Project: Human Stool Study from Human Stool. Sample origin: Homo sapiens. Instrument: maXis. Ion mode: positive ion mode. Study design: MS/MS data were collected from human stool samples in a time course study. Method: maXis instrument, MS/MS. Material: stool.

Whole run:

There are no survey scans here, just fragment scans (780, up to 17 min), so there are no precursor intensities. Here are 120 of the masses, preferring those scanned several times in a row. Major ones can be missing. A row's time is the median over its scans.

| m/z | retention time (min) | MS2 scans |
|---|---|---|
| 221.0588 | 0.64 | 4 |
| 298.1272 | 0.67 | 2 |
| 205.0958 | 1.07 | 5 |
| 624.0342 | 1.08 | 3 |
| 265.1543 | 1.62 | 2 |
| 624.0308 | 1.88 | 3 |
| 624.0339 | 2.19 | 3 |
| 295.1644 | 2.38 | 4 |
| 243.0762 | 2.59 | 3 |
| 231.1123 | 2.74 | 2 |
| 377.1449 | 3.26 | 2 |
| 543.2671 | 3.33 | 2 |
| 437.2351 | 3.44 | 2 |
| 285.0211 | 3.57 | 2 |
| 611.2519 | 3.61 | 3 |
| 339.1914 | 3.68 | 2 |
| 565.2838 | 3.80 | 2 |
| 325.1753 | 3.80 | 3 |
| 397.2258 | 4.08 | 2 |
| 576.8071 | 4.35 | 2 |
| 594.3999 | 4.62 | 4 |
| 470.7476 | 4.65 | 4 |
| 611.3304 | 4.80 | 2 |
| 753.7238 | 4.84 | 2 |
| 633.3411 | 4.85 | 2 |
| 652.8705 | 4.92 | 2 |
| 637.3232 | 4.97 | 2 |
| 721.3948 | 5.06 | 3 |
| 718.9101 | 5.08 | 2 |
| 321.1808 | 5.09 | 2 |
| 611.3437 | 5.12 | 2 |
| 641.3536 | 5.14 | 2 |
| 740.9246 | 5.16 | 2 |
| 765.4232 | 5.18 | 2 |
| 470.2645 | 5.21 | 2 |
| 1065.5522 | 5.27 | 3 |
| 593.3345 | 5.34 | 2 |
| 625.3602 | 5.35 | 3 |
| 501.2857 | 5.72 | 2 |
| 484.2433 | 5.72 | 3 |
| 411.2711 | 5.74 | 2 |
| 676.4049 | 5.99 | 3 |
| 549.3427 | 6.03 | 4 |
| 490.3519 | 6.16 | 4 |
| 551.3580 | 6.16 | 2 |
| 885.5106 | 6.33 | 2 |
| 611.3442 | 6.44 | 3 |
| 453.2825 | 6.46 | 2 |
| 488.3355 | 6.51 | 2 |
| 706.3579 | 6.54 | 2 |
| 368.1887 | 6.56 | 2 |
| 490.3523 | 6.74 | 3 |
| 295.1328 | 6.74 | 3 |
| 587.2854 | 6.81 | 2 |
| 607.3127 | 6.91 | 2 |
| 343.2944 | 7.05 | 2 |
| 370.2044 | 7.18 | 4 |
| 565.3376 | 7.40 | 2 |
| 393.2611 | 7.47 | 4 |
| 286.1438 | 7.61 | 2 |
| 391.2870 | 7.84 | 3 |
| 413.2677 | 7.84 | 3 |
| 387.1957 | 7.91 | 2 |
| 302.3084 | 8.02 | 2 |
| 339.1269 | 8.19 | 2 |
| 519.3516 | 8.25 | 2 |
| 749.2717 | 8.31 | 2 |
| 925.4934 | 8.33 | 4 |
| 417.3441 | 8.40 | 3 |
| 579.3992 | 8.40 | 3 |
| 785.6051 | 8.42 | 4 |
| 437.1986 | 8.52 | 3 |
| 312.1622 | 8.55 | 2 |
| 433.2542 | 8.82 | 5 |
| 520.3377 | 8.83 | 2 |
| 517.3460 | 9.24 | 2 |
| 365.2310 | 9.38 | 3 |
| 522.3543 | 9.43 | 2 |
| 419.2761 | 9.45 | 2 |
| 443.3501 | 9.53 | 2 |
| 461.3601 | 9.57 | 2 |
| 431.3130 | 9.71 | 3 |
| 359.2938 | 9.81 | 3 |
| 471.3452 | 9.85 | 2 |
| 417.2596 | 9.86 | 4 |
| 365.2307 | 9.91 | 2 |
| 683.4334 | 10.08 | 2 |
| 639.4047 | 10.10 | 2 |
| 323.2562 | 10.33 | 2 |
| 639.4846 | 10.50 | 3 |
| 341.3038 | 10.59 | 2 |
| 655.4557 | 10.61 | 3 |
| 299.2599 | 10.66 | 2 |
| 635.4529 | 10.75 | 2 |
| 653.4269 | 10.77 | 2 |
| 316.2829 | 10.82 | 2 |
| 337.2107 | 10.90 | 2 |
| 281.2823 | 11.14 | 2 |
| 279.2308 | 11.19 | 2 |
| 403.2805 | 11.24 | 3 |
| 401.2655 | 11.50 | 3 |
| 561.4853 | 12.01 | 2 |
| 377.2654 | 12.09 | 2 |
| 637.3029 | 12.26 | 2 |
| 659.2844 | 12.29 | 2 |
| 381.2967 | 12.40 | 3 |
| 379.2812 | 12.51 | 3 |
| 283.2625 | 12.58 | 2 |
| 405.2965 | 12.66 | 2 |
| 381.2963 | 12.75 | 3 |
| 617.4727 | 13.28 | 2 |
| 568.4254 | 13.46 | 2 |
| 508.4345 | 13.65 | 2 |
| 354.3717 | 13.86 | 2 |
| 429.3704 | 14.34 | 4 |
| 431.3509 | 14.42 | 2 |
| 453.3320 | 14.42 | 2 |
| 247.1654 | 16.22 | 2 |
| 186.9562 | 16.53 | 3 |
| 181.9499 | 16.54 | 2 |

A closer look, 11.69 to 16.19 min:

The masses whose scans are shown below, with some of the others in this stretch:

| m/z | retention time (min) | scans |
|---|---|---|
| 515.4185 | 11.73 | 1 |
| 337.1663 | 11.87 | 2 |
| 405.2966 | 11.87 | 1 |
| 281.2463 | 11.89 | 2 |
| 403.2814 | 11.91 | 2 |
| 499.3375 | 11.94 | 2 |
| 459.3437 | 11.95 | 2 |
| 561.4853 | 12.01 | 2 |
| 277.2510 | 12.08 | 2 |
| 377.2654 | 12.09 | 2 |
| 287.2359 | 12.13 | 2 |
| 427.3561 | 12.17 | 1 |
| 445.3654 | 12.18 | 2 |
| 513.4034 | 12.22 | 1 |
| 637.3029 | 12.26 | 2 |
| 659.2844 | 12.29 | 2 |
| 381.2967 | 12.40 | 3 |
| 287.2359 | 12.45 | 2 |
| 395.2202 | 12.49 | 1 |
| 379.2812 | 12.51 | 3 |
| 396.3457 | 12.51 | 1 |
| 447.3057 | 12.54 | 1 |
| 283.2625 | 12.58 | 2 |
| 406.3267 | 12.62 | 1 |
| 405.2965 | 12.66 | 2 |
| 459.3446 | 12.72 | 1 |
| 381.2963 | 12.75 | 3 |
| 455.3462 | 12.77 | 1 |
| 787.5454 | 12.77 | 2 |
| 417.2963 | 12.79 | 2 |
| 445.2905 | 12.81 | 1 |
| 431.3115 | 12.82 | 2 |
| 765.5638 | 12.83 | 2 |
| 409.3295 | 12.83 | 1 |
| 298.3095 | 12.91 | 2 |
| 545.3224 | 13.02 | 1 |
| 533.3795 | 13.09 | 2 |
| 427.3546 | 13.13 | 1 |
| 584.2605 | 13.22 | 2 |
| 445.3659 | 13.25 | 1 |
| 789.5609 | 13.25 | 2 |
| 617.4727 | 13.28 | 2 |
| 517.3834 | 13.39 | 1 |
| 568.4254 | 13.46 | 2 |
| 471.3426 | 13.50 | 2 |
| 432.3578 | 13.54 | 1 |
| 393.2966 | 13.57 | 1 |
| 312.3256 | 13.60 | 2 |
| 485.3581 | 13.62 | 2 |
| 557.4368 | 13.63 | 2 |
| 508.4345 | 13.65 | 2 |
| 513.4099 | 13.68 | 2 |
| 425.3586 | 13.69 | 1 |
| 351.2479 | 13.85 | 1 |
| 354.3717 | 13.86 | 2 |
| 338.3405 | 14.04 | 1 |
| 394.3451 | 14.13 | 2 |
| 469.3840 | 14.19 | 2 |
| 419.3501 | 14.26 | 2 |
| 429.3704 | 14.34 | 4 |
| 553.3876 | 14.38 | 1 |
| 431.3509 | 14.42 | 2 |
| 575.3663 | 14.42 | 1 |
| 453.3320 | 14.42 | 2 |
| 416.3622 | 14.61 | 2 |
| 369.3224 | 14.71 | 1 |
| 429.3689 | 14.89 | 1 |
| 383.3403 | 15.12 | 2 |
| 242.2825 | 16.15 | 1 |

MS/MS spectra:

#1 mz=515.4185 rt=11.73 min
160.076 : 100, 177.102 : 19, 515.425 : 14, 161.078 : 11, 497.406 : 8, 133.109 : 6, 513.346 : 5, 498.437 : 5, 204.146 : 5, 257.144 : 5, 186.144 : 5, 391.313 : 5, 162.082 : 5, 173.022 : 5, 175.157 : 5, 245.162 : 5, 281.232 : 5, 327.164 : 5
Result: Tentative composition C32H55N2O3+.
Candidates for C32H54N2O3 [M+H]+, with the chance of each:
- 22-hydroxy-N-[2-(5-hydroxy-1H-indol-3-yl)ethyl]docosanamide, O=C(CCCCCCCCCCCCCCCCCCCCCO)NCCc1c[nH]c2ccc(O)cc12, p=20%
- CCCCCCCCCCCCCCCCCC(O)CCCC(=O)NCCc1c[nH]c2ccc(O)cc12 (in silico), p=6%
- CCCCCCCCCCCCCCCCCCC(O)CCC(=O)NCCc1c[nH]c2ccc(O)cc12 (in silico), p=4%
- none of these, p=70%
Peaks:
- m/z 515.425 C32H55N2O3+ (precursor)
- m/z 497.406 C32H53N2O2+
- m/z 177.102 C10H13N2O+
- m/z 160.076 C10H10NO+

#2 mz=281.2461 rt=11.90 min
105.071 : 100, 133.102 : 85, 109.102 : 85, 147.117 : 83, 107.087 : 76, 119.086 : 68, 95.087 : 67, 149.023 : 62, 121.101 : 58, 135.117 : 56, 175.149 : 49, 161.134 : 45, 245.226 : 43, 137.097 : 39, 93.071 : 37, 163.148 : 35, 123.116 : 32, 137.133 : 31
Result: Ion formula C18H33O2+; adduct and structure open.
Peaks:
- m/z 245.226 C18H29+
- m/z 163.148 C12H19+
- m/z 147.117 C11H15+
- m/z 137.133 C10H17+
- m/z 137.097 C9H13O+
- m/z 135.117 C10H15+
- m/z 133.102 C10H13+
- m/z 123.116 C9H15+
- m/z 121.101 C9H13+
- m/z 119.086 C9H11+
- m/z 109.102 C8H13+
- m/z 107.087 C8H11+
- m/z 105.071 C8H9+
- m/z 95.087 C7H11+
- m/z 93.071 C7H9+

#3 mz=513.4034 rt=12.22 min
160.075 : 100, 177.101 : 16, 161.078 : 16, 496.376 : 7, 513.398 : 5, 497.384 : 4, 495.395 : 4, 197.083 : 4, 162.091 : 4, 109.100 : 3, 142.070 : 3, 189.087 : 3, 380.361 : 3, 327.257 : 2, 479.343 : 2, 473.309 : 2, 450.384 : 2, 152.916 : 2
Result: Ion C32H53N2O3+, likely [M+H]+ of C32H52N2O3; structure open.
Peaks:
- m/z 496.376 C32H50NO3+
- m/z 495.395 C32H51N2O2+
- m/z 177.101 C10H13N2O+
- m/z 160.075 C10H10NO+

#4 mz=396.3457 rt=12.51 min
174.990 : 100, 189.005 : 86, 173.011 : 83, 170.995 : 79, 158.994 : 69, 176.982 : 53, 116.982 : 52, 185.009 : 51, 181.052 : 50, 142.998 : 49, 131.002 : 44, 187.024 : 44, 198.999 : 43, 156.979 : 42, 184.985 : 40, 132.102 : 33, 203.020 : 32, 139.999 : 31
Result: Tentative composition C24H46NO3+. Much of the strong signal is not assigned to this ion.

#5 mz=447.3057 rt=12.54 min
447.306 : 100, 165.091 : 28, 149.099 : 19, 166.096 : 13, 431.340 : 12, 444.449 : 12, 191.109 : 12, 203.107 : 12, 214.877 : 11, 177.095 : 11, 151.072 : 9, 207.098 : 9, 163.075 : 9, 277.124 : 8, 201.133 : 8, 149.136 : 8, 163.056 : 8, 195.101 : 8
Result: No confident match or formula.

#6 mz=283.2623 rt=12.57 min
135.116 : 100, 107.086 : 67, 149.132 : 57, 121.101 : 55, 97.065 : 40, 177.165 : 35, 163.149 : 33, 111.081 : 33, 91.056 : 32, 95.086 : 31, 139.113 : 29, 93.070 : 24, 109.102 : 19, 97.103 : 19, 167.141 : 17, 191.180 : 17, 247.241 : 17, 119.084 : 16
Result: Ion formula C18H35O2+; adduct and structure open. A better scan would help confirm this.
Peaks:
- m/z 247.241 C18H31+
- m/z 149.132 C11H17+
- m/z 139.113 C9H15O+
- m/z 135.116 C10H15+
- m/z 121.101 C9H13+
- m/z 111.081 C7H11O+
- m/z 109.102 C8H13+
- m/z 107.086 C8H11+
- m/z 97.103 C7H13+
- m/z 97.065 C6H9O+
- m/z 95.086 C7H11+
- m/z 93.070 C7H9+

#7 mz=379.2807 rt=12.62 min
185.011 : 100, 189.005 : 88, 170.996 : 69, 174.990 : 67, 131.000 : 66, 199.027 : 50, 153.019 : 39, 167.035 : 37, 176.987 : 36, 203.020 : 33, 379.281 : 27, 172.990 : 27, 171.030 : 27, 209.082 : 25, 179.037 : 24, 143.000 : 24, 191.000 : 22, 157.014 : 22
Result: Tentative composition C23H39O4+. A better scan would help confirm this. Much of the strong signal is not assigned to this ion.

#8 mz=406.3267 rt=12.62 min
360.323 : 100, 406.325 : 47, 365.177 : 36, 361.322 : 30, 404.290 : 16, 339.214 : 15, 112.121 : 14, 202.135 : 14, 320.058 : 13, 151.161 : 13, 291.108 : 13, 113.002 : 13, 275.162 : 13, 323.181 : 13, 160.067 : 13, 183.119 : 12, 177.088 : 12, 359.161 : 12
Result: Precursor loses CH2O2 to 360.323.

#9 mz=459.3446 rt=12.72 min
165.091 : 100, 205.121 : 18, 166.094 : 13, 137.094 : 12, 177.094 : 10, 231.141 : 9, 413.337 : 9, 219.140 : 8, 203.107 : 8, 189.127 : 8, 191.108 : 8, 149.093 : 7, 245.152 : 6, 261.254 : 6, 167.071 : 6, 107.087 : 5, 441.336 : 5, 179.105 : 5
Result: Tentative composition C29H47O4+.
Peaks:
- m/z 441.336 C29H45O3+
- m/z 245.152 C16H21O2+
- m/z 231.141 C15H19O2+
- m/z 219.140 C14H19O2+
- m/z 205.121 C13H17O2+
- m/z 203.107 C13H15O2+
- m/z 191.108 C12H15O2+
- m/z 189.127 C13H17O+
- m/z 179.105 C11H15O2+
- m/z 167.071 C9H11O3+
- m/z 165.091 C10H13O2+
- m/z 107.087 C8H11+

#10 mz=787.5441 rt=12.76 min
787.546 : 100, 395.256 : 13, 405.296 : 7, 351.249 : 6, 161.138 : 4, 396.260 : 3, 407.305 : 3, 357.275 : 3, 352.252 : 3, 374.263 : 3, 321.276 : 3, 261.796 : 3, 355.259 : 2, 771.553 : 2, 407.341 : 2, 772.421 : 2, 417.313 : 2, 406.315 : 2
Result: Ion C48H76NaO7+, likely [M+Na]+ of C48H76O7; structure open. Likely class: Steroids and steroid derivatives. Another ion of the same compound would help confirm this.
Peaks:
- m/z 407.341 C22H47O6+
- m/z 407.305 C21H43O7+
- m/z 357.275 C22H38NaO2+
- m/z 351.249 C19H36NaO4+

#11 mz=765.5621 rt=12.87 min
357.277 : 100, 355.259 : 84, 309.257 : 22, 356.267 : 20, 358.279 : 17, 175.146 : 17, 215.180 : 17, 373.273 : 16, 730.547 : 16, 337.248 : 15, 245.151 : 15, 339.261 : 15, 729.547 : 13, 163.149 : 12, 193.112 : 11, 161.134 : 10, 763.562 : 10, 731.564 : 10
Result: Elutes with scan 10, and together they fit one molecule, C48H76O7, as [M+Na]+ there and [M+H]+ here. So this ion is probably C48H77O7+.
Candidates for C48H76O7 [M+H]+, with the chance of each:
- CC(CCC(=O)OC1CCC2(C)C(CCC3C2CC(O)C2(C)C(C(C)CCC(=O)O)CCC32)C1)C1CCC2C3CCC4CC(O)CCC4(C)C3CC(=O)C12C, p=28%
- none of these, p=72%
Peaks:
- m/z 729.547 C48H73O5+
- m/z 373.273 C24H37O3+
- m/z 357.277 C24H37O2+
- m/z 309.257 C23H33+
- m/z 245.151 C16H21O2+
- m/z 215.180 C16H23+
- m/z 163.149 C12H19+
- m/z 161.134 C12H17+

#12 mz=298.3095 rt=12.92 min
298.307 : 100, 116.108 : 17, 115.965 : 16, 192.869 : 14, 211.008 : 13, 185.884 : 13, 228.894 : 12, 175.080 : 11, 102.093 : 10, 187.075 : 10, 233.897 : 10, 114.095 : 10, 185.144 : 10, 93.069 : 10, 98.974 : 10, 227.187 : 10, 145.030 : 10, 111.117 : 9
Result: Tentative composition C19H40NO+.

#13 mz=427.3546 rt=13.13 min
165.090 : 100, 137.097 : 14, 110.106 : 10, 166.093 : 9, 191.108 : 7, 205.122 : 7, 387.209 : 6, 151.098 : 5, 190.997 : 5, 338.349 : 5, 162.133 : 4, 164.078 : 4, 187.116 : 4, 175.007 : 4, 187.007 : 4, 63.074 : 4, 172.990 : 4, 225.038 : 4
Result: Ion C29H47O2+, likely [M+H]+ of C29H46O2; structure open.
Candidates for C29H46O2 [M+H]+, with the chance of each:
- CC(C)=CCCC(C)=CCCC(C)CCCC1(C)CCc2c(C)c(O)c(C)c(C)c2O1, p=14%
- Cc1c(C)c2c(c(C)c1O)CCC(C)(CCCC(C)CC=CC(C)C=CCC(C)C)O2, p=4%
- CC(C)=CCCC(C)CCCC(C)=CCCC1(C)CCc2c(C)c(O)c(C)c(C)c2O1 (in silico), p=3%
- none of these, p=79%
Peaks:
- m/z 205.122 C13H17O2+
- m/z 191.108 C12H15O2+
- m/z 165.090 C10H13O2+
- m/z 137.097 C9H13O+

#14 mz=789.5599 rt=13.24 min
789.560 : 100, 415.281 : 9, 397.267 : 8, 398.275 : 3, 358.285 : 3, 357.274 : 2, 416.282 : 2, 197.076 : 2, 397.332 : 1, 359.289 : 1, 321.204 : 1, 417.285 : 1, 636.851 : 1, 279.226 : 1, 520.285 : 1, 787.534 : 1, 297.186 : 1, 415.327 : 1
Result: Tentative composition C48H78NaO7+. A better scan would help confirm this.

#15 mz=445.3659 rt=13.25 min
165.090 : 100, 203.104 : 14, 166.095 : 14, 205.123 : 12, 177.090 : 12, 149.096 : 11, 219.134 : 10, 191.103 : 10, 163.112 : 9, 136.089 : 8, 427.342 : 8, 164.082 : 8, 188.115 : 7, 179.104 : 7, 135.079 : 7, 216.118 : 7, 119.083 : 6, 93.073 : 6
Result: Ion formula C29H49O3+; adduct and structure open.
Peaks:
- m/z 205.123 C13H17O2+
- m/z 177.090 C11H13O2+
- m/z 165.090 C10H13O2+
- m/z 163.112 C11H15O+
- m/z 149.096 C10H13O+
- m/z 135.079 C9H11O+

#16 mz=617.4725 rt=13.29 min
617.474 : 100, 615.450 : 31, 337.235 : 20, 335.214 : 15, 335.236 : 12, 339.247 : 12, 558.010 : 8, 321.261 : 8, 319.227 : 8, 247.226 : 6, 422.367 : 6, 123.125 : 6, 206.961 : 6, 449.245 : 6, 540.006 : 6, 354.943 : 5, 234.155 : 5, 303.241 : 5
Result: Tentative composition C36H66NaO6+. A better scan would help confirm this.

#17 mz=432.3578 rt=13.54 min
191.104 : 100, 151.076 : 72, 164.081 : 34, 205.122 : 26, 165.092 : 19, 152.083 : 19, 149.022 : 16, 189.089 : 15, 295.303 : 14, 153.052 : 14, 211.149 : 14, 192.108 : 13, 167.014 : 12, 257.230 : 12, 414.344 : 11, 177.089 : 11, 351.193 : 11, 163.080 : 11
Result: Ranked ion formulas (unconfirmed): C26H46N3O2+ 0.66. The first would be C26H45N3O2 as [M+H]+. Assuming C26H46N3O2+: assigned product ions: 414.344 C26H44N3O+, 295.303 C20H39O+, 211.149 C16H19+, 205.122 C13H17O2+, 165.092 C10H13O2+, 164.081 C8H10N3O+, 152.083 C7H10N3O+, 151.076 C9H11O2+.

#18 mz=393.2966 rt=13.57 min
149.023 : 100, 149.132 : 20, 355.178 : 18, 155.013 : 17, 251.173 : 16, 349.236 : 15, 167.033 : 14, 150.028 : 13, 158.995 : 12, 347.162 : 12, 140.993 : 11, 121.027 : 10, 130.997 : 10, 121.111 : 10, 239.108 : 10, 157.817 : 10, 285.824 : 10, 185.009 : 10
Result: Tentative composition C22H42NaO4+. A better scan would help confirm this.

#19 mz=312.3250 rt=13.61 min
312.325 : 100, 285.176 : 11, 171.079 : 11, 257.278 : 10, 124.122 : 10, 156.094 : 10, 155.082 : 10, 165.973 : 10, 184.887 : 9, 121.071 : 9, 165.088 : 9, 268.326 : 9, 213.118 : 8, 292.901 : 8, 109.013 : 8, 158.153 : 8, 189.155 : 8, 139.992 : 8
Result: Tentative composition C20H42NO+. A better scan would help confirm this.

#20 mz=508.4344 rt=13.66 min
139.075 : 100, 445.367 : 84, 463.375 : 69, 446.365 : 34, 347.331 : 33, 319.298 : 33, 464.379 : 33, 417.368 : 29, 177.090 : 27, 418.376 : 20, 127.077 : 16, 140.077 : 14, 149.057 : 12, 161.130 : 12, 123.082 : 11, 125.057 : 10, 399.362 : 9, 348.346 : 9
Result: Precursor loses C2H7N to 463.375, C3H9NO2 to 417.368. Small ions: 123.082 C8H11O+.

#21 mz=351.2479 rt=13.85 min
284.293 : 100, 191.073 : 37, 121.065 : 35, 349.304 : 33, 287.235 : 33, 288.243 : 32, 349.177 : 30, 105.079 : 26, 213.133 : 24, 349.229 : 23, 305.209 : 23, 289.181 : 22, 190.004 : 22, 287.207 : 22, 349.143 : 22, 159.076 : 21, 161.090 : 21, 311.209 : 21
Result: Precursor loses C2H6O to 305.209, CH2O2 + H2O to 287.235.

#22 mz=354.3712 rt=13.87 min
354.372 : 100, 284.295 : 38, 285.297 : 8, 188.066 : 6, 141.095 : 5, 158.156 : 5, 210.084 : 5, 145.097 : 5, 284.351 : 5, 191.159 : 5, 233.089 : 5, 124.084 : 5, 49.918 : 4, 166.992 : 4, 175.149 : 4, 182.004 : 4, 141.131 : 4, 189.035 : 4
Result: Tentative composition C23H48NO+.

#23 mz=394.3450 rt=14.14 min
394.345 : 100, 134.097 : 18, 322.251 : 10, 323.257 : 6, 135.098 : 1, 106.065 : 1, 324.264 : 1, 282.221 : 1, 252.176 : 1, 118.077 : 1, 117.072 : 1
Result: [M+H]+ of C28H43N. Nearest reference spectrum DODPA, CC(C)(C)CC(C)(C)c1ccc(Nc2ccc(C(C)(C)CC(C)(C)C)cc2)cc1; the fit is partial, so an isomer is as likely.
Peaks:
- m/z 394.345 C28H44N+ (precursor)
- m/z 322.251 C23H32N+
- m/z 252.176 C18H22N+
- m/z 134.097 C9H12N+

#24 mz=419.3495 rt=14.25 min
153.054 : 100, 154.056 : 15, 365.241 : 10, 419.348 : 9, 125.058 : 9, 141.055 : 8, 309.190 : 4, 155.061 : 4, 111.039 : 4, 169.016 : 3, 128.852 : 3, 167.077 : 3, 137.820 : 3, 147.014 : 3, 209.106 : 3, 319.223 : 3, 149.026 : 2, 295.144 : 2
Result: Ion C27H47O3+, likely [M+H]+ of C27H46O3; structure open. A better scan would help confirm this.
Peaks:
- m/z 419.348 C27H47O3+ (precursor)
- m/z 153.054 C8H9O3+
- m/z 141.055 C7H9O3+
- m/z 125.058 C7H9O2+

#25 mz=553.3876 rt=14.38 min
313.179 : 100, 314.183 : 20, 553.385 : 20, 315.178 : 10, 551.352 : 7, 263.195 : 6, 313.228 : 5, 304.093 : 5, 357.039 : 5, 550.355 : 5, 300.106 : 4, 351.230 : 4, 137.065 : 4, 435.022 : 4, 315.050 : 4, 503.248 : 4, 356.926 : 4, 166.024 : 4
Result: [M+Na]+ of C33H54O5; a weak lead is vitamin e succinate, Cc1c(C)c2c(c(C)c1OC(=O)CCC(=O)O)CCC(C)(CCCC(C)CCCC(C)CCCC(C)C)O2 or something close to it. A better scan would help confirm this.
Peaks:
- m/z 553.385 C33H54NaO5+ (precursor)
- m/z 351.230 C22H32NaO2+

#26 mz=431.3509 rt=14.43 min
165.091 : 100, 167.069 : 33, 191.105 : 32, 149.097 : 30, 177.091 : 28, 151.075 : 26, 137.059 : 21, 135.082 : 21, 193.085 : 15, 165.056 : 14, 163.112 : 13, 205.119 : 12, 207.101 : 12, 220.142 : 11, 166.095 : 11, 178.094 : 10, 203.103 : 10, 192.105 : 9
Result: Tentative composition C28H47O3+. A better scan would help confirm this.
Peaks:
- m/z 207.101 C12H15O3+
- m/z 193.085 C11H13O3+
- m/z 191.105 C12H15O2+
- m/z 177.091 C11H13O2+
- m/z 167.069 C9H11O3+
- m/z 165.091 C10H13O2+
- m/z 165.056 C9H9O3+
- m/z 163.112 C11H15O+
- m/z 151.075 C9H11O2+
- m/z 149.097 C10H13O+
- m/z 137.059 C8H9O2+
- m/z 135.082 C9H11O+

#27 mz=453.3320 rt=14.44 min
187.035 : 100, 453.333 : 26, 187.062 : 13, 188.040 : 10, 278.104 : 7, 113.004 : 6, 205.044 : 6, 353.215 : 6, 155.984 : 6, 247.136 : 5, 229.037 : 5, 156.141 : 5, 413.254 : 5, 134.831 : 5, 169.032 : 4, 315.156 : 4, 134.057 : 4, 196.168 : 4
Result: Tentative composition C30H45O3+. A better scan would help confirm this. Much of the strong signal is not assigned to this ion.

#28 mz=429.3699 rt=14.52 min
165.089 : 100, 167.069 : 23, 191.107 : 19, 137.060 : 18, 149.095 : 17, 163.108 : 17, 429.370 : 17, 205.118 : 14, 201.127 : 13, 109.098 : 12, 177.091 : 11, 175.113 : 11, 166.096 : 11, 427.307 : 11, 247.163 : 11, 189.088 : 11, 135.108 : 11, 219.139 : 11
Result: Tentative composition C29H49O2+.
Peaks:
- m/z 429.370 C29H49O2+ (precursor)
- m/z 219.139 C14H19O2+
- m/z 201.127 C14H17O+
- m/z 191.107 C12H15O2+
- m/z 177.091 C11H13O2+
- m/z 175.113 C12H15O+
- m/z 165.089 C10H13O2+
- m/z 149.095 C10H13O+
- m/z 137.060 C8H9O2+

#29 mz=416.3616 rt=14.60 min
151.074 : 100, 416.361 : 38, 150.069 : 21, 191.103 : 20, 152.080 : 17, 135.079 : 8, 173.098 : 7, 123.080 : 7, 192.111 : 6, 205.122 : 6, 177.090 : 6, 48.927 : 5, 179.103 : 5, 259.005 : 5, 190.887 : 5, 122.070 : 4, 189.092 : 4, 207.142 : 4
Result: Ranked ion formulas (unconfirmed): C26H46N3O+ 0.23.

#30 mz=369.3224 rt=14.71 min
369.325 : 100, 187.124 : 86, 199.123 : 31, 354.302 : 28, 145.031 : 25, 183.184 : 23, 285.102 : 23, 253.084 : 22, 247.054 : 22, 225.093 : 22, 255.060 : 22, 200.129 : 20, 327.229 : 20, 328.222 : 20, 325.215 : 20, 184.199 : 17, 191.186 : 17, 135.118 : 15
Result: Tentative composition C25H41N2+. A better scan would help confirm this. Much of the strong signal is not assigned to this ion.

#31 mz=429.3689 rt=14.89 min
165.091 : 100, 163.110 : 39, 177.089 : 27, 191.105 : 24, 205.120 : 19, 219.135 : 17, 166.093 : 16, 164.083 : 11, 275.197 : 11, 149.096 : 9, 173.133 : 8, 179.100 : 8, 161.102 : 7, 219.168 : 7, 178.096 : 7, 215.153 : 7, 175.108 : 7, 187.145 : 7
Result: Tentative composition C29H49O2+.
Peaks:
- m/z 205.120 C13H17O2+
- m/z 191.105 C12H15O2+
- m/z 173.133 C13H17+
- m/z 165.091 C10H13O2+
- m/z 149.096 C10H13O+

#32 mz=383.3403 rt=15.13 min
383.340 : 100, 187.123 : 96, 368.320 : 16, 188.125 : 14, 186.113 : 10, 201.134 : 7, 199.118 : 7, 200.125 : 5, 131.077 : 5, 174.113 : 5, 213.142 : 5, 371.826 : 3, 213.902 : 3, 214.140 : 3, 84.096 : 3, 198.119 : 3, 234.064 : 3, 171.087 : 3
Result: Tentative composition C26H43N2+. A better scan would help confirm this.
Peaks:
- m/z 383.340 C26H43N2+ (precursor)
- m/z 187.123 C12H15N2+

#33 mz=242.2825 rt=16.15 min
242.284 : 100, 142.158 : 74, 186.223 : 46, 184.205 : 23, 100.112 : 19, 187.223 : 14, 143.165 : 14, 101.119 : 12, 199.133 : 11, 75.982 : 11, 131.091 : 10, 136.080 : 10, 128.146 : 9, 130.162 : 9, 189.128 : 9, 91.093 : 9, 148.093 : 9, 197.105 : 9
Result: Ion formula C16H36N+; adduct and structure open.
Peaks:
- m/z 242.284 C16H36N+ (precursor)
- m/z 186.223 C12H28N+
- m/z 184.205 C12H26N+
- m/z 142.158 C9H20N+
- m/z 100.112 C6H14N+

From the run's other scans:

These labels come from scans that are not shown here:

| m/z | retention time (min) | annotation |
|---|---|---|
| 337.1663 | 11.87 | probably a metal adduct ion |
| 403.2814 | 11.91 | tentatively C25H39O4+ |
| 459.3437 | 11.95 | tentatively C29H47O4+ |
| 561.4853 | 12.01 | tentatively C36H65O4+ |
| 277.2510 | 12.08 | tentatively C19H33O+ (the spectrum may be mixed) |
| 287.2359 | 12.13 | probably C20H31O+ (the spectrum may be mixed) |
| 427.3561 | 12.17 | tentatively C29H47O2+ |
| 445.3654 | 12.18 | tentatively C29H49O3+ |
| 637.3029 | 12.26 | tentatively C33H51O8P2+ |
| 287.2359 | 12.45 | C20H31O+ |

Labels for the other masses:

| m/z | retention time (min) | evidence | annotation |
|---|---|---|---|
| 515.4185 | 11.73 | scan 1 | tentatively C32H55N2O3+ |
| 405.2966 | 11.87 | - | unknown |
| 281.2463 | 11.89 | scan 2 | C18H33O2+ |
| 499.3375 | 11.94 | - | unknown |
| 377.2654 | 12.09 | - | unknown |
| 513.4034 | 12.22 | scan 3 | probably C32H52N2O3 [M+H]+ |
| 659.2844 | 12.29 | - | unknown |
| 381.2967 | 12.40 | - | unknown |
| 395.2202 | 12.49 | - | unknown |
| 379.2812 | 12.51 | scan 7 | tentatively C23H39O4+ (the spectrum may be mixed) |
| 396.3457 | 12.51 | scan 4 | tentatively C24H46NO3+ (the spectrum may be mixed) |
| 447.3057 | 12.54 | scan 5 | unknown |
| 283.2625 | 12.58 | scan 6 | probably C18H35O2+ |
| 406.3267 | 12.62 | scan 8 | unknown |
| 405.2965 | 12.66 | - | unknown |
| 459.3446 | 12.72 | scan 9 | tentatively C29H47O4+ |
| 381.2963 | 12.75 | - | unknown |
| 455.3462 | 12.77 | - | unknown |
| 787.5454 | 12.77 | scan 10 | probably C48H76O7 [M+Na]+ |
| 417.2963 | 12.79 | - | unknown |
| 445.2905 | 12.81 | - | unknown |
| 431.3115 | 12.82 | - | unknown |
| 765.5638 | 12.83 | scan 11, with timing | probably [M+H]+ of the molecule that gives 787.5454 (C48H76O7) |
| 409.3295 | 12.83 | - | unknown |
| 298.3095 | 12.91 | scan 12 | tentatively C19H40NO+ |
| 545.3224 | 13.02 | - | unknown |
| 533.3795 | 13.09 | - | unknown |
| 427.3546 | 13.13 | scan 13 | probably C29H46O2 [M+H]+ |
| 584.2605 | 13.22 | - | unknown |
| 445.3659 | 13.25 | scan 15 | C29H49O3+ |
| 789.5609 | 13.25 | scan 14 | tentatively C48H78NaO7+ |
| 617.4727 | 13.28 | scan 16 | tentatively C36H66NaO6+ |
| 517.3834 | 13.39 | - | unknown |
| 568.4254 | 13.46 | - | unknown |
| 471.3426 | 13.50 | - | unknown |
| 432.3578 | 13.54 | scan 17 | unknown |
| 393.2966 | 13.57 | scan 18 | tentatively C22H42NaO4+ |
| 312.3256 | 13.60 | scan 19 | tentatively C20H42NO+ |
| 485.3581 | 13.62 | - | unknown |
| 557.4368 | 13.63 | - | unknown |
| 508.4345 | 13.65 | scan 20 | unknown |
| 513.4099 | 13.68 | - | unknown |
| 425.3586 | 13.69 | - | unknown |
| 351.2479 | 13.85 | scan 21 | unknown |
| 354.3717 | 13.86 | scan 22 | tentatively C23H48NO+ |
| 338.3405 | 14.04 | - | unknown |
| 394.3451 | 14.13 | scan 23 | tentatively DODPA or an isomer, C28H43N [M+H]+, usually a lab contaminant |
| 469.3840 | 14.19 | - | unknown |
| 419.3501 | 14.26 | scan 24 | probably C27H46O3 [M+H]+ |
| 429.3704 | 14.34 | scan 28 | tentatively C29H49O2+ |
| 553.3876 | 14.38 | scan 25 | tentatively vitamin e succinate or an isomer, C33H54O5 [M+Na]+ |
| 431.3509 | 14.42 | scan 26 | tentatively C28H47O3+ |
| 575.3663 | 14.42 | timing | probably [M+2Na-H]+ of the molecule that gives 553.3876 (tentatively vitamin e succinate or an isomer) |
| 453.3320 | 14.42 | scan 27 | tentatively C30H45O3+ (the spectrum may be mixed) |
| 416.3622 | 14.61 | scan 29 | unknown |
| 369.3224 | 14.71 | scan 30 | tentatively C25H41N2+ (the spectrum may be mixed) |
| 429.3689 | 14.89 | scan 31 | tentatively C29H49O2+ |
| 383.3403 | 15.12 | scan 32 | tentatively C26H43N2+ |
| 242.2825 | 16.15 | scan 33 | C16H36N+ |

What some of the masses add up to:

- At 12.77 min, 2 masses probably come from one molecule, C48H76O7: 787.5454 [M+Na]+ and 765.5638 [M+H]+.
- At 14.38 min, 2 masses probably come from one molecule, tentatively vitamin e succinate or an isomer (C33H54O5): 553.3876 [M+Na]+ and 575.3663 [M+2Na-H]+.